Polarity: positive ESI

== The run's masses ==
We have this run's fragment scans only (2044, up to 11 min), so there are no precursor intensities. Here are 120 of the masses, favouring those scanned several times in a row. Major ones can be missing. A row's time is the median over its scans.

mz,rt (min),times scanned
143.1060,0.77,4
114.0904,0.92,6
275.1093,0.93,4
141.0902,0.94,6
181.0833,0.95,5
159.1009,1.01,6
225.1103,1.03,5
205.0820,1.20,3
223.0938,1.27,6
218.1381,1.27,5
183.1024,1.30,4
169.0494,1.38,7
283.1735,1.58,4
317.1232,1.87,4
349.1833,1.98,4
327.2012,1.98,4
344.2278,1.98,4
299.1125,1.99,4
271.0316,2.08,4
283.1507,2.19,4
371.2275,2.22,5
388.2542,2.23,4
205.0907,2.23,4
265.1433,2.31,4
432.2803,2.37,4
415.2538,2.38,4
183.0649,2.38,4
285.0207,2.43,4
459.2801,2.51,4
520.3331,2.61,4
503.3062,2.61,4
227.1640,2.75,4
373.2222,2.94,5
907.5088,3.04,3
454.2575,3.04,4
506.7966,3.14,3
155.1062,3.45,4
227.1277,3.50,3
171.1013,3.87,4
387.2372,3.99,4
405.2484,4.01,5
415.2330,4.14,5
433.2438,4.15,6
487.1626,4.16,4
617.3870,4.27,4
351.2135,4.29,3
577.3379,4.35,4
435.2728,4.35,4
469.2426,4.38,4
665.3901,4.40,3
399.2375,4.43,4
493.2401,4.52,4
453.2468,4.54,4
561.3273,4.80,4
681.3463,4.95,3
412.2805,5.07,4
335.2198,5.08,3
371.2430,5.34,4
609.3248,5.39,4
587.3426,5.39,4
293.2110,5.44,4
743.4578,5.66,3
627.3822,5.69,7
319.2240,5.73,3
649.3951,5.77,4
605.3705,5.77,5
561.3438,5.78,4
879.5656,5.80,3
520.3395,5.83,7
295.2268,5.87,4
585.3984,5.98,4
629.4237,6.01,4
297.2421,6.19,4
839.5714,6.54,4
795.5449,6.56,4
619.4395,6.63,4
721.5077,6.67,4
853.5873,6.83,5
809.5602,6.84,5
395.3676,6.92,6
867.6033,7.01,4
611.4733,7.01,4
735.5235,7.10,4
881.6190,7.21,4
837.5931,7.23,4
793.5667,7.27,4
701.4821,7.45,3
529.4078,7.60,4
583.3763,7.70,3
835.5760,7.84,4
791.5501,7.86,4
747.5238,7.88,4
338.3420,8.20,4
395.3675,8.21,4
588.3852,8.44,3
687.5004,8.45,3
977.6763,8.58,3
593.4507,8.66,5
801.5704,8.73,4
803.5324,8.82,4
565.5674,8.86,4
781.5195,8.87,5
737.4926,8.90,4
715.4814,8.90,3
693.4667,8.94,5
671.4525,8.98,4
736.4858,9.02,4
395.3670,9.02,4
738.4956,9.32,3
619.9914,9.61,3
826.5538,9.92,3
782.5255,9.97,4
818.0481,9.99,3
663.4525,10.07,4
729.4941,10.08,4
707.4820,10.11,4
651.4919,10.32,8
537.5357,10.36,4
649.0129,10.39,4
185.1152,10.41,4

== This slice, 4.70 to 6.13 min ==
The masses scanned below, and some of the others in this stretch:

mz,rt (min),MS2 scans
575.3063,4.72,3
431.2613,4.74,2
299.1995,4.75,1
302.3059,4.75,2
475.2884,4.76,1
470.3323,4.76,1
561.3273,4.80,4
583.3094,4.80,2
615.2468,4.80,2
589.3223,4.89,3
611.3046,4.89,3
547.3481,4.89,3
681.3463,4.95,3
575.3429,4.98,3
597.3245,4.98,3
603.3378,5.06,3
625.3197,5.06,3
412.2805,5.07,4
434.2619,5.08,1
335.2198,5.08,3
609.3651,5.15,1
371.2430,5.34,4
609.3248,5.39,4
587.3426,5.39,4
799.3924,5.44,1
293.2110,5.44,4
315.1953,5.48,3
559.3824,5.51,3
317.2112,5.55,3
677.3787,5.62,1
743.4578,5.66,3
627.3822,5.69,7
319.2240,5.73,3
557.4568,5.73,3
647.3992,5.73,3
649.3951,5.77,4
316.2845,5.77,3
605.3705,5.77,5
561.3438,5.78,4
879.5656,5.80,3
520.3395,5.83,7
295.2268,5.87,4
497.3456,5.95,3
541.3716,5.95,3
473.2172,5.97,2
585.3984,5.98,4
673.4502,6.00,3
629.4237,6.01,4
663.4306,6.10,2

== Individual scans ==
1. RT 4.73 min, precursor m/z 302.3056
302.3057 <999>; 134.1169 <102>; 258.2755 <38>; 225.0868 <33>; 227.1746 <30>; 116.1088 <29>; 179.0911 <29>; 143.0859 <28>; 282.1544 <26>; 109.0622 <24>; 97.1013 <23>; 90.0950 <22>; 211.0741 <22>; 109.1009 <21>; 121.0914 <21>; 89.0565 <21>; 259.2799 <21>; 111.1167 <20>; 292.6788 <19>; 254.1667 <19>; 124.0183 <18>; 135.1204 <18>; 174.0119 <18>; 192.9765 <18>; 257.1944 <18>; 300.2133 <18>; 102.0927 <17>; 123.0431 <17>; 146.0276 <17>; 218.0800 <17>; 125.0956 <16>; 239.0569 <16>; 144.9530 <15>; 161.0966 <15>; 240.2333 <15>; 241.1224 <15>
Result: Best ion formula, uncertain: C18H40NO2+.

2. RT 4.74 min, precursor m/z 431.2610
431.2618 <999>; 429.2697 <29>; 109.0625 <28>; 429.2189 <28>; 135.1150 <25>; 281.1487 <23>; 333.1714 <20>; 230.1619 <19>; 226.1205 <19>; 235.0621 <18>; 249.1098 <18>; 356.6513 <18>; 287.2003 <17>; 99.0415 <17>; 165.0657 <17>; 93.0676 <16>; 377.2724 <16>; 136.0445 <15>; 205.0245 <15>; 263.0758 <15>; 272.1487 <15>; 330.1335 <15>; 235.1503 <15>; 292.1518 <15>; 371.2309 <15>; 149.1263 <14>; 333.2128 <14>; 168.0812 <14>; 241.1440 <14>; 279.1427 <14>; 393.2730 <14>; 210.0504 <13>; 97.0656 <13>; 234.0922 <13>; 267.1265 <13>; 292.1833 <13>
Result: Best ion formula, uncertain: C20H40NaO8+. This ion alone may not settle the call.

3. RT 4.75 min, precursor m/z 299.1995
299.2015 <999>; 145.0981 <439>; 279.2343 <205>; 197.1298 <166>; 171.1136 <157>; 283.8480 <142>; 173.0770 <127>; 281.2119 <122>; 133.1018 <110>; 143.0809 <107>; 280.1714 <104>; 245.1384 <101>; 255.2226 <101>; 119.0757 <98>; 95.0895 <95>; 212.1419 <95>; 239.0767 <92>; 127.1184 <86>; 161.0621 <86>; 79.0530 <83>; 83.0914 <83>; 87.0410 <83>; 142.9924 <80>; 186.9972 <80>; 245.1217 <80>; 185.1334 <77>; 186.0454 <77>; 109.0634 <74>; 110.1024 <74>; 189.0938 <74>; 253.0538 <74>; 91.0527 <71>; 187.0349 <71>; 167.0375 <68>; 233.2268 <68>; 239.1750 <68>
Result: No confident match or formula.

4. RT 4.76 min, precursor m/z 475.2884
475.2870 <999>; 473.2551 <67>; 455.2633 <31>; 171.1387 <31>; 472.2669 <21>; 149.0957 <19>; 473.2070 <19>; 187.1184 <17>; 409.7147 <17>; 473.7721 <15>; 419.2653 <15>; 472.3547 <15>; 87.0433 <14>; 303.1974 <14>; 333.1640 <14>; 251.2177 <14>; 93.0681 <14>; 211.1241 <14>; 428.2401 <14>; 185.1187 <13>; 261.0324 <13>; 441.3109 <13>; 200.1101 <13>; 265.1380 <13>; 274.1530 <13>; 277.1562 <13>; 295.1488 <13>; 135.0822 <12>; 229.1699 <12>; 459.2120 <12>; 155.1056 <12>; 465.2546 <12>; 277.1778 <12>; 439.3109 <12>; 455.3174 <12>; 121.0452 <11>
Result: Best ion formula, uncertain: C22H44NaO9+. This ion alone may not settle the call.

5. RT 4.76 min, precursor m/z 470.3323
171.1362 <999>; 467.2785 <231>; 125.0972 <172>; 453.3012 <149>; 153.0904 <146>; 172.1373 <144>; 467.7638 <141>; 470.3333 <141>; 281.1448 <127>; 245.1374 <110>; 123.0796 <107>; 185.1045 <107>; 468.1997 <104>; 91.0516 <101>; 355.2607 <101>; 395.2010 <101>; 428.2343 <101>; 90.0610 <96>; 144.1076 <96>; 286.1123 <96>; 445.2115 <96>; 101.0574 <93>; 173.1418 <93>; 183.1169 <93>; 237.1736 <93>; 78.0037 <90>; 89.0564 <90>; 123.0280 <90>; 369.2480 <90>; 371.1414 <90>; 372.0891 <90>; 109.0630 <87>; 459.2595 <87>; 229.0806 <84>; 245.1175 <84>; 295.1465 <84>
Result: Likely formula C22H44O9 ([M+NH4]+, ion C22H48NO9+). Estimated probability 0.92. Class: Fatty Acyls. A better scan would help confirm this.
Structure candidates for C22H44O9 [M+NH4]+, most likely first: CCCCCCCC(=O)OCCOCCOCCOCCOCCOCCOCCO: 44%; CCCCC(CC)C(=O)OCCOCCOCCOCCOCCOCCOCCO: 22%; none of these: 34%
Fragment ions: 123.0280 C3H7O5+; 123.0796 C8H11O+; 153.0904 C9H13O2+; 171.1362 C10H19O2+; 183.1169 C14H15+; 245.1374 C12H21O5+; 286.1123 C9H20NO9+ (C13H28 lost); 369.2480 C17H37O8+ (C5H11NO lost); 470.3333 precursor

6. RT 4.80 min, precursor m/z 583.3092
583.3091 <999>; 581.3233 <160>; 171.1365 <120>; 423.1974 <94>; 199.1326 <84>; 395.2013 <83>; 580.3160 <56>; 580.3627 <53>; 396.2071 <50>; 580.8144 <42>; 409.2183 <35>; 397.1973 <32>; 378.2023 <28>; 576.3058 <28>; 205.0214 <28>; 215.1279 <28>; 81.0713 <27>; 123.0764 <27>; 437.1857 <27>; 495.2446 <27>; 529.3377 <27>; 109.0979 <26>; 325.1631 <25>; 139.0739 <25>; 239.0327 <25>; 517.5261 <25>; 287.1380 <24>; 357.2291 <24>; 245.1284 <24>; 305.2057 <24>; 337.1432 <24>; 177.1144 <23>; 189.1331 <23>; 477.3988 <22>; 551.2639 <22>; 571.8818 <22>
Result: The ion is C28H48NaO11+. This ion alone may not settle the call.

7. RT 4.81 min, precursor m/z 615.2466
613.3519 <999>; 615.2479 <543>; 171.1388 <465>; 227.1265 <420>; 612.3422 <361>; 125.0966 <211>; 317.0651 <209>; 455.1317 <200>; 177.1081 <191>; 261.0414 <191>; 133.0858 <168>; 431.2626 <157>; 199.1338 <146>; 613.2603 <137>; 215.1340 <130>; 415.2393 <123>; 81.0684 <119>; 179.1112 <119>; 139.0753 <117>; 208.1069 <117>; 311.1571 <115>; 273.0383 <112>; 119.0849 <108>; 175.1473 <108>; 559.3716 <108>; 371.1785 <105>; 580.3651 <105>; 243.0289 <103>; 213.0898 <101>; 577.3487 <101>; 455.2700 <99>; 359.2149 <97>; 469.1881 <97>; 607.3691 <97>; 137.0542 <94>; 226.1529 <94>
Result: Low-mass fragments fit 139.0753 C8H11O2+, 133.0858 C6H13O3+, 119.0849 C9H11+. Often a marker: 133.0858 (polyethylene glycol unit); isomers are possible.

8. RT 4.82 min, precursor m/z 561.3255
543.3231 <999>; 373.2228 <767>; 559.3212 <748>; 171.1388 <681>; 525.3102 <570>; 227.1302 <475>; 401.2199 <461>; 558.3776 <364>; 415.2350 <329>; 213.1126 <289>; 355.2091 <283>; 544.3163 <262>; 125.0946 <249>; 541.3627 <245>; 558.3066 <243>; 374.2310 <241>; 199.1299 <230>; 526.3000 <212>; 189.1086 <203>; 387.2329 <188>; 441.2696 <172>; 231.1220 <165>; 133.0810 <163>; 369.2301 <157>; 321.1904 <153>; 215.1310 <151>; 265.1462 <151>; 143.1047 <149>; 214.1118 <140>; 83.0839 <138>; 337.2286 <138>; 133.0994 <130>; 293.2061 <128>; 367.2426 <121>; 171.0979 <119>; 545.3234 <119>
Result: Unknown.

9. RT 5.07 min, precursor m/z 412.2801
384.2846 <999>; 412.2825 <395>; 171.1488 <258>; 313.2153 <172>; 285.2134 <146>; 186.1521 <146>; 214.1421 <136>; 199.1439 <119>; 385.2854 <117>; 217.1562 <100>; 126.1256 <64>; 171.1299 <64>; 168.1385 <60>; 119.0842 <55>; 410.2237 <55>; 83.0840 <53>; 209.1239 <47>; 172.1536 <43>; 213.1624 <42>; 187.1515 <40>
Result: Likely formula C21H37N3O5 ([M+H]+, ion C21H38N3O5+). Estimated probability 0.94. Class: Peptidomimetics.
Fragment ions: 119.0842 C9H11+; 171.1488 C9H19N2O+; 199.1439 C10H19N2O2+; 213.1624 C16H21+; 214.1421 C11H20NO3+ (C10H18N2O2 lost); 217.1562 C13H19N3+•; 384.2846 C20H38N3O4+ (CO lost); 412.2825 precursor

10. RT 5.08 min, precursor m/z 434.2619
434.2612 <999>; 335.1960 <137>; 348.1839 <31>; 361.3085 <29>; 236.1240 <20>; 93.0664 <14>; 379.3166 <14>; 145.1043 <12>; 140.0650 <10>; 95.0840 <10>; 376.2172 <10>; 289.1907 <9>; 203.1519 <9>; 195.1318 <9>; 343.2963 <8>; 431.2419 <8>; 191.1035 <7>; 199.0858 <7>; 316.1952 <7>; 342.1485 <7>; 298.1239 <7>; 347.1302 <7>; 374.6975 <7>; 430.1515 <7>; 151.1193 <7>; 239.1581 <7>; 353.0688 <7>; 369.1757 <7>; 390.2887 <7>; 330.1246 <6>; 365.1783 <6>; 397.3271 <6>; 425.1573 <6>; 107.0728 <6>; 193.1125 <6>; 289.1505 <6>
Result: Comes out with scan 9, and the two masses fit one molecule, C21H37N3O5, as [M+H]+ there and [M+Na]+ here. So this ion is probably C21H37N3NaO5+.
Fragment ions: 151.1193 C7H16N2Na+; 191.1035 C10H16NaO2+; 199.0858 C12H11N2O+; 239.1581 C9H23N2O5+ (C12H14NNa lost); 289.1505 C14H22N2NaO3+ (C7H15NO2 lost); 335.1960 C18H27N2O4+; 376.2172 C18H31N3NaO4+ (C3H6O lost); 434.2612 precursor

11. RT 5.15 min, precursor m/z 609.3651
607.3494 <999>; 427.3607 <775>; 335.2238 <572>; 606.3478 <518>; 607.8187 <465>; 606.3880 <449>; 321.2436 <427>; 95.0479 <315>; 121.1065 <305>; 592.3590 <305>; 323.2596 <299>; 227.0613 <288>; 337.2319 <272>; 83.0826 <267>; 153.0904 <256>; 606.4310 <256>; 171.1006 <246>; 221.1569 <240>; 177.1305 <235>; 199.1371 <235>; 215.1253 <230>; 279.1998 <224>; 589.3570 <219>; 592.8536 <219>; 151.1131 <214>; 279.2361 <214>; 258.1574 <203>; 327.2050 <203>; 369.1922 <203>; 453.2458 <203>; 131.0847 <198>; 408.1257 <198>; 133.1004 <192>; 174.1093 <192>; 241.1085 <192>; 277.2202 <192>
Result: Neutral losses: HF to 589.3570. Low-mass fragments fit 133.1004 C10H13+, 131.0847 C10H11+.

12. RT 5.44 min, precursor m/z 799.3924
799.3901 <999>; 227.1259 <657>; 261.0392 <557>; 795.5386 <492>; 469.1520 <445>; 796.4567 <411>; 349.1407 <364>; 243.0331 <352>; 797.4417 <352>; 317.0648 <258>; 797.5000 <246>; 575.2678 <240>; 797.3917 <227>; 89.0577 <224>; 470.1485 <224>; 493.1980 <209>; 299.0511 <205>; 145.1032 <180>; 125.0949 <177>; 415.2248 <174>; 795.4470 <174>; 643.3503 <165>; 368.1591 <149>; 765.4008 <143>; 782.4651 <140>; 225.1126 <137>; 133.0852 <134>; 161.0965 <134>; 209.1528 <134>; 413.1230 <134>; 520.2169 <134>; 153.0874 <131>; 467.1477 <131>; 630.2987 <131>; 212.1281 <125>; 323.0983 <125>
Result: Neutral losses: H2S to 765.4008. Low-mass fragments fit 133.0852 C6H13O3+. Often a marker: 133.0852 (polyethylene glycol unit); isomers are possible.

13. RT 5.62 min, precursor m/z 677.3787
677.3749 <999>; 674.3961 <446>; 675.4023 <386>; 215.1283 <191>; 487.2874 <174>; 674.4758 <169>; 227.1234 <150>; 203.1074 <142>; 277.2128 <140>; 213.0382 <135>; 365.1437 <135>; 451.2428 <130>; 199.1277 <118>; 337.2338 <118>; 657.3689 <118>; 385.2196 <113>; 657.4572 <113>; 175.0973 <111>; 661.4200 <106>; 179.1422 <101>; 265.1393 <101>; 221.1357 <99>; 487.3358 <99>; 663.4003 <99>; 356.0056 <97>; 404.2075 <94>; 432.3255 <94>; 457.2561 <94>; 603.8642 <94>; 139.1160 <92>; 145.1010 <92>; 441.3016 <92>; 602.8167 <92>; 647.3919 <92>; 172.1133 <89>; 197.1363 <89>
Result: Neutral losses: HF to 657.3689. Low-mass fragments fit 145.1010 C11H13+.

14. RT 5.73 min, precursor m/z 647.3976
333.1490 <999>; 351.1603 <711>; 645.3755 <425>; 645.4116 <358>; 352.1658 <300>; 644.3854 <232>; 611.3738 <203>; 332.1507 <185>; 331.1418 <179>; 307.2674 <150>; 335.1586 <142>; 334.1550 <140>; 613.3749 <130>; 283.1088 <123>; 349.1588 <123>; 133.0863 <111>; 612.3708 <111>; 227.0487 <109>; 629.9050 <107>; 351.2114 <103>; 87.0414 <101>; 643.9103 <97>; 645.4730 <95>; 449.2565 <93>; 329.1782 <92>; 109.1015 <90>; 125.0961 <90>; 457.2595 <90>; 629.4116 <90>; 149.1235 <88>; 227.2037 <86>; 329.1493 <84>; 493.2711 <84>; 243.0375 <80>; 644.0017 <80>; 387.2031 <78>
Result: Neutral losses: 2 H2O to 611.3738. Low-mass fragments fit 125.0961 C8H13O+.

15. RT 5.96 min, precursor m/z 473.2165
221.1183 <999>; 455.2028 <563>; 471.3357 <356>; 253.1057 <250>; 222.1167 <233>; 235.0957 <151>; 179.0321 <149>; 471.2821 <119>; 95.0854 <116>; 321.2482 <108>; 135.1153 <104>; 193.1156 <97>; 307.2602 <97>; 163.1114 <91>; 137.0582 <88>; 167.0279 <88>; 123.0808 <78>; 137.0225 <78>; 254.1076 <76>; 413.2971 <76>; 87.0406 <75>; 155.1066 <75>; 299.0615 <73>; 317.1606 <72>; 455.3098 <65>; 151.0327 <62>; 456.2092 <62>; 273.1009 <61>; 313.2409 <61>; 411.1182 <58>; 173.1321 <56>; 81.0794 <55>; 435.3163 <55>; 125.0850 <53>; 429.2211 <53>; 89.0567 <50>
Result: Best ion formula, uncertain: C26H33O8+.

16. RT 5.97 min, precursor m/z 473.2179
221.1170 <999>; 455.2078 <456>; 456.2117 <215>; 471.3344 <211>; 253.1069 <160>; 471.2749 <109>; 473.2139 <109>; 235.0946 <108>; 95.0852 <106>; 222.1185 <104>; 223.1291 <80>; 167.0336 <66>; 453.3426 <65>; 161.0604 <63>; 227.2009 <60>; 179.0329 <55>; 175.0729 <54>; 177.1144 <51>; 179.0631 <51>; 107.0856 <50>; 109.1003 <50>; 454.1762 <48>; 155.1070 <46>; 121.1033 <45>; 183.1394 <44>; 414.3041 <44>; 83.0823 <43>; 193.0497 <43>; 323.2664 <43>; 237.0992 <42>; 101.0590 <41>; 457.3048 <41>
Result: Low-mass fragments fit 95.0852 C7H11+.

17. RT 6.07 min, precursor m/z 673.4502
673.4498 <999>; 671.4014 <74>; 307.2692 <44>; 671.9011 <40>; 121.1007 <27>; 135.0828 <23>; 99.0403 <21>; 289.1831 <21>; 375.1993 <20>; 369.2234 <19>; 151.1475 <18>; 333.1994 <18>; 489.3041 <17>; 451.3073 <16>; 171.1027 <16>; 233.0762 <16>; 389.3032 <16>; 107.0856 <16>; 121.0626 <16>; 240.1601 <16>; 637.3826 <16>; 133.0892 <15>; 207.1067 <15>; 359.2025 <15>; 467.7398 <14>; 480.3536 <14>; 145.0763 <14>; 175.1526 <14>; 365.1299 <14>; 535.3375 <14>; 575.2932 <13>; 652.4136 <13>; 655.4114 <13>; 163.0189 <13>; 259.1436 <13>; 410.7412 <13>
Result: Low-mass fragments fit 151.1475 C11H19+, 121.1007 C9H13+, 107.0856 C8H11+.

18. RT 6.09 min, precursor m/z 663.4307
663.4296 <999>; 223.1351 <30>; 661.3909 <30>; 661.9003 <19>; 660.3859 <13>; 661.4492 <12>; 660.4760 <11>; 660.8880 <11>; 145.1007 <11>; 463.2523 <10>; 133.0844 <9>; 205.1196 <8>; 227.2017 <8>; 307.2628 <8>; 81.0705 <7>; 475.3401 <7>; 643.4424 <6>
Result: Best ion formula, uncertain: C32H64NaO12+. This ion alone may not settle the call.

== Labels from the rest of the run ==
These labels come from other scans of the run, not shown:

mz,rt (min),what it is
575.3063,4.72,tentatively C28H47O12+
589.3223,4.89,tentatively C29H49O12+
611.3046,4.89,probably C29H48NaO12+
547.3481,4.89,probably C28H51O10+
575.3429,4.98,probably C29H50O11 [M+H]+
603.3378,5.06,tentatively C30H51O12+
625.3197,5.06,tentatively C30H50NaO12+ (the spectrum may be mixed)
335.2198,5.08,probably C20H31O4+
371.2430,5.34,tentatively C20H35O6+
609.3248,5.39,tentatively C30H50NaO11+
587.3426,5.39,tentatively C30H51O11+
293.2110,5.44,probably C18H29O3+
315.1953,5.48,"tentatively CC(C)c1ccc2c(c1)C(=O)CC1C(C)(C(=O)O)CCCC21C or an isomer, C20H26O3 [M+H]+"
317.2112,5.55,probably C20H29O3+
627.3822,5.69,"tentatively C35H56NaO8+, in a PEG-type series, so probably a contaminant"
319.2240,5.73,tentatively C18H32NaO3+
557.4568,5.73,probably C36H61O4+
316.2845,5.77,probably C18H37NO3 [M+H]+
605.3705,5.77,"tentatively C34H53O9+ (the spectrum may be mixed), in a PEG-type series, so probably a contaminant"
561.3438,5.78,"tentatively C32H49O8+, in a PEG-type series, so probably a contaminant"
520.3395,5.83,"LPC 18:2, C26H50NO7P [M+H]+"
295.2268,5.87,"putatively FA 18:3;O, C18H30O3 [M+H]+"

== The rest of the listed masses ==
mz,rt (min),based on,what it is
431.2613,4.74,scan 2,"tentatively C20H40NaO8+, in a PEG-type series, so probably a contaminant"
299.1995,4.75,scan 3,unknown
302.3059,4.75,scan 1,tentatively C18H40NO2+
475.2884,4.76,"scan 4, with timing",probably [M+Na]+ of the molecule that gives 470.3323 (C22H44O9)
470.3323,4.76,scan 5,probably C22H44O9 [M+NH4]+
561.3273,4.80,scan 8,unknown
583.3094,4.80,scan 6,probably C28H48NaO11+
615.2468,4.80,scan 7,unknown
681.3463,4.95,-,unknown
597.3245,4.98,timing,probably [M+Na]+ of the molecule that gives 575.3429 (C29H50O11)
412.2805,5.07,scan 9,probably C21H37N3O5 [M+H]+
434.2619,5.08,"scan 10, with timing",probably [M+Na]+ of the molecule that gives 412.2805 (C21H37N3O5)
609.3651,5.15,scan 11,unknown
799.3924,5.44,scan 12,unknown
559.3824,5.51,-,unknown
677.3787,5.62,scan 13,unknown
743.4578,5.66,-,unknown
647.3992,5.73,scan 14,unknown
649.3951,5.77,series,"likely an ethoxylated polymer, one of a series with steps of C2H4O"
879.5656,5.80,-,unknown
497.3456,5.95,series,"likely an ethoxylated polymer, one of a series with steps of C2H4O"
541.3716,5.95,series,"likely an ethoxylated polymer, one of a series with steps of C2H4O"
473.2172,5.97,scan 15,tentatively C26H33O8+
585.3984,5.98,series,"likely an ethoxylated polymer, one of a series with steps of C2H4O"
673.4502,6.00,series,"likely an ethoxylated polymer, one of a series with steps of C2H4O"
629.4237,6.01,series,"likely an ethoxylated polymer, one of a series with steps of C2H4O"
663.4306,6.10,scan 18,"tentatively C32H64NaO12+, in a PEG-type series, so probably a contaminant"

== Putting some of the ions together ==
- At 4.76 min, 2 masses probably come from one molecule, C22H44O9: 470.3323 [M+NH4]+ and 475.2884 [M+Na]+.
- At 4.98 min, 2 masses probably come from one molecule, C29H50O11: 575.3429 [M+H]+ and 597.3245 [M+Na]+.
- At 5.07 min, 2 masses probably come from one molecule, C21H37N3O5: 412.2805 [M+H]+ and 434.2619 [M+Na]+.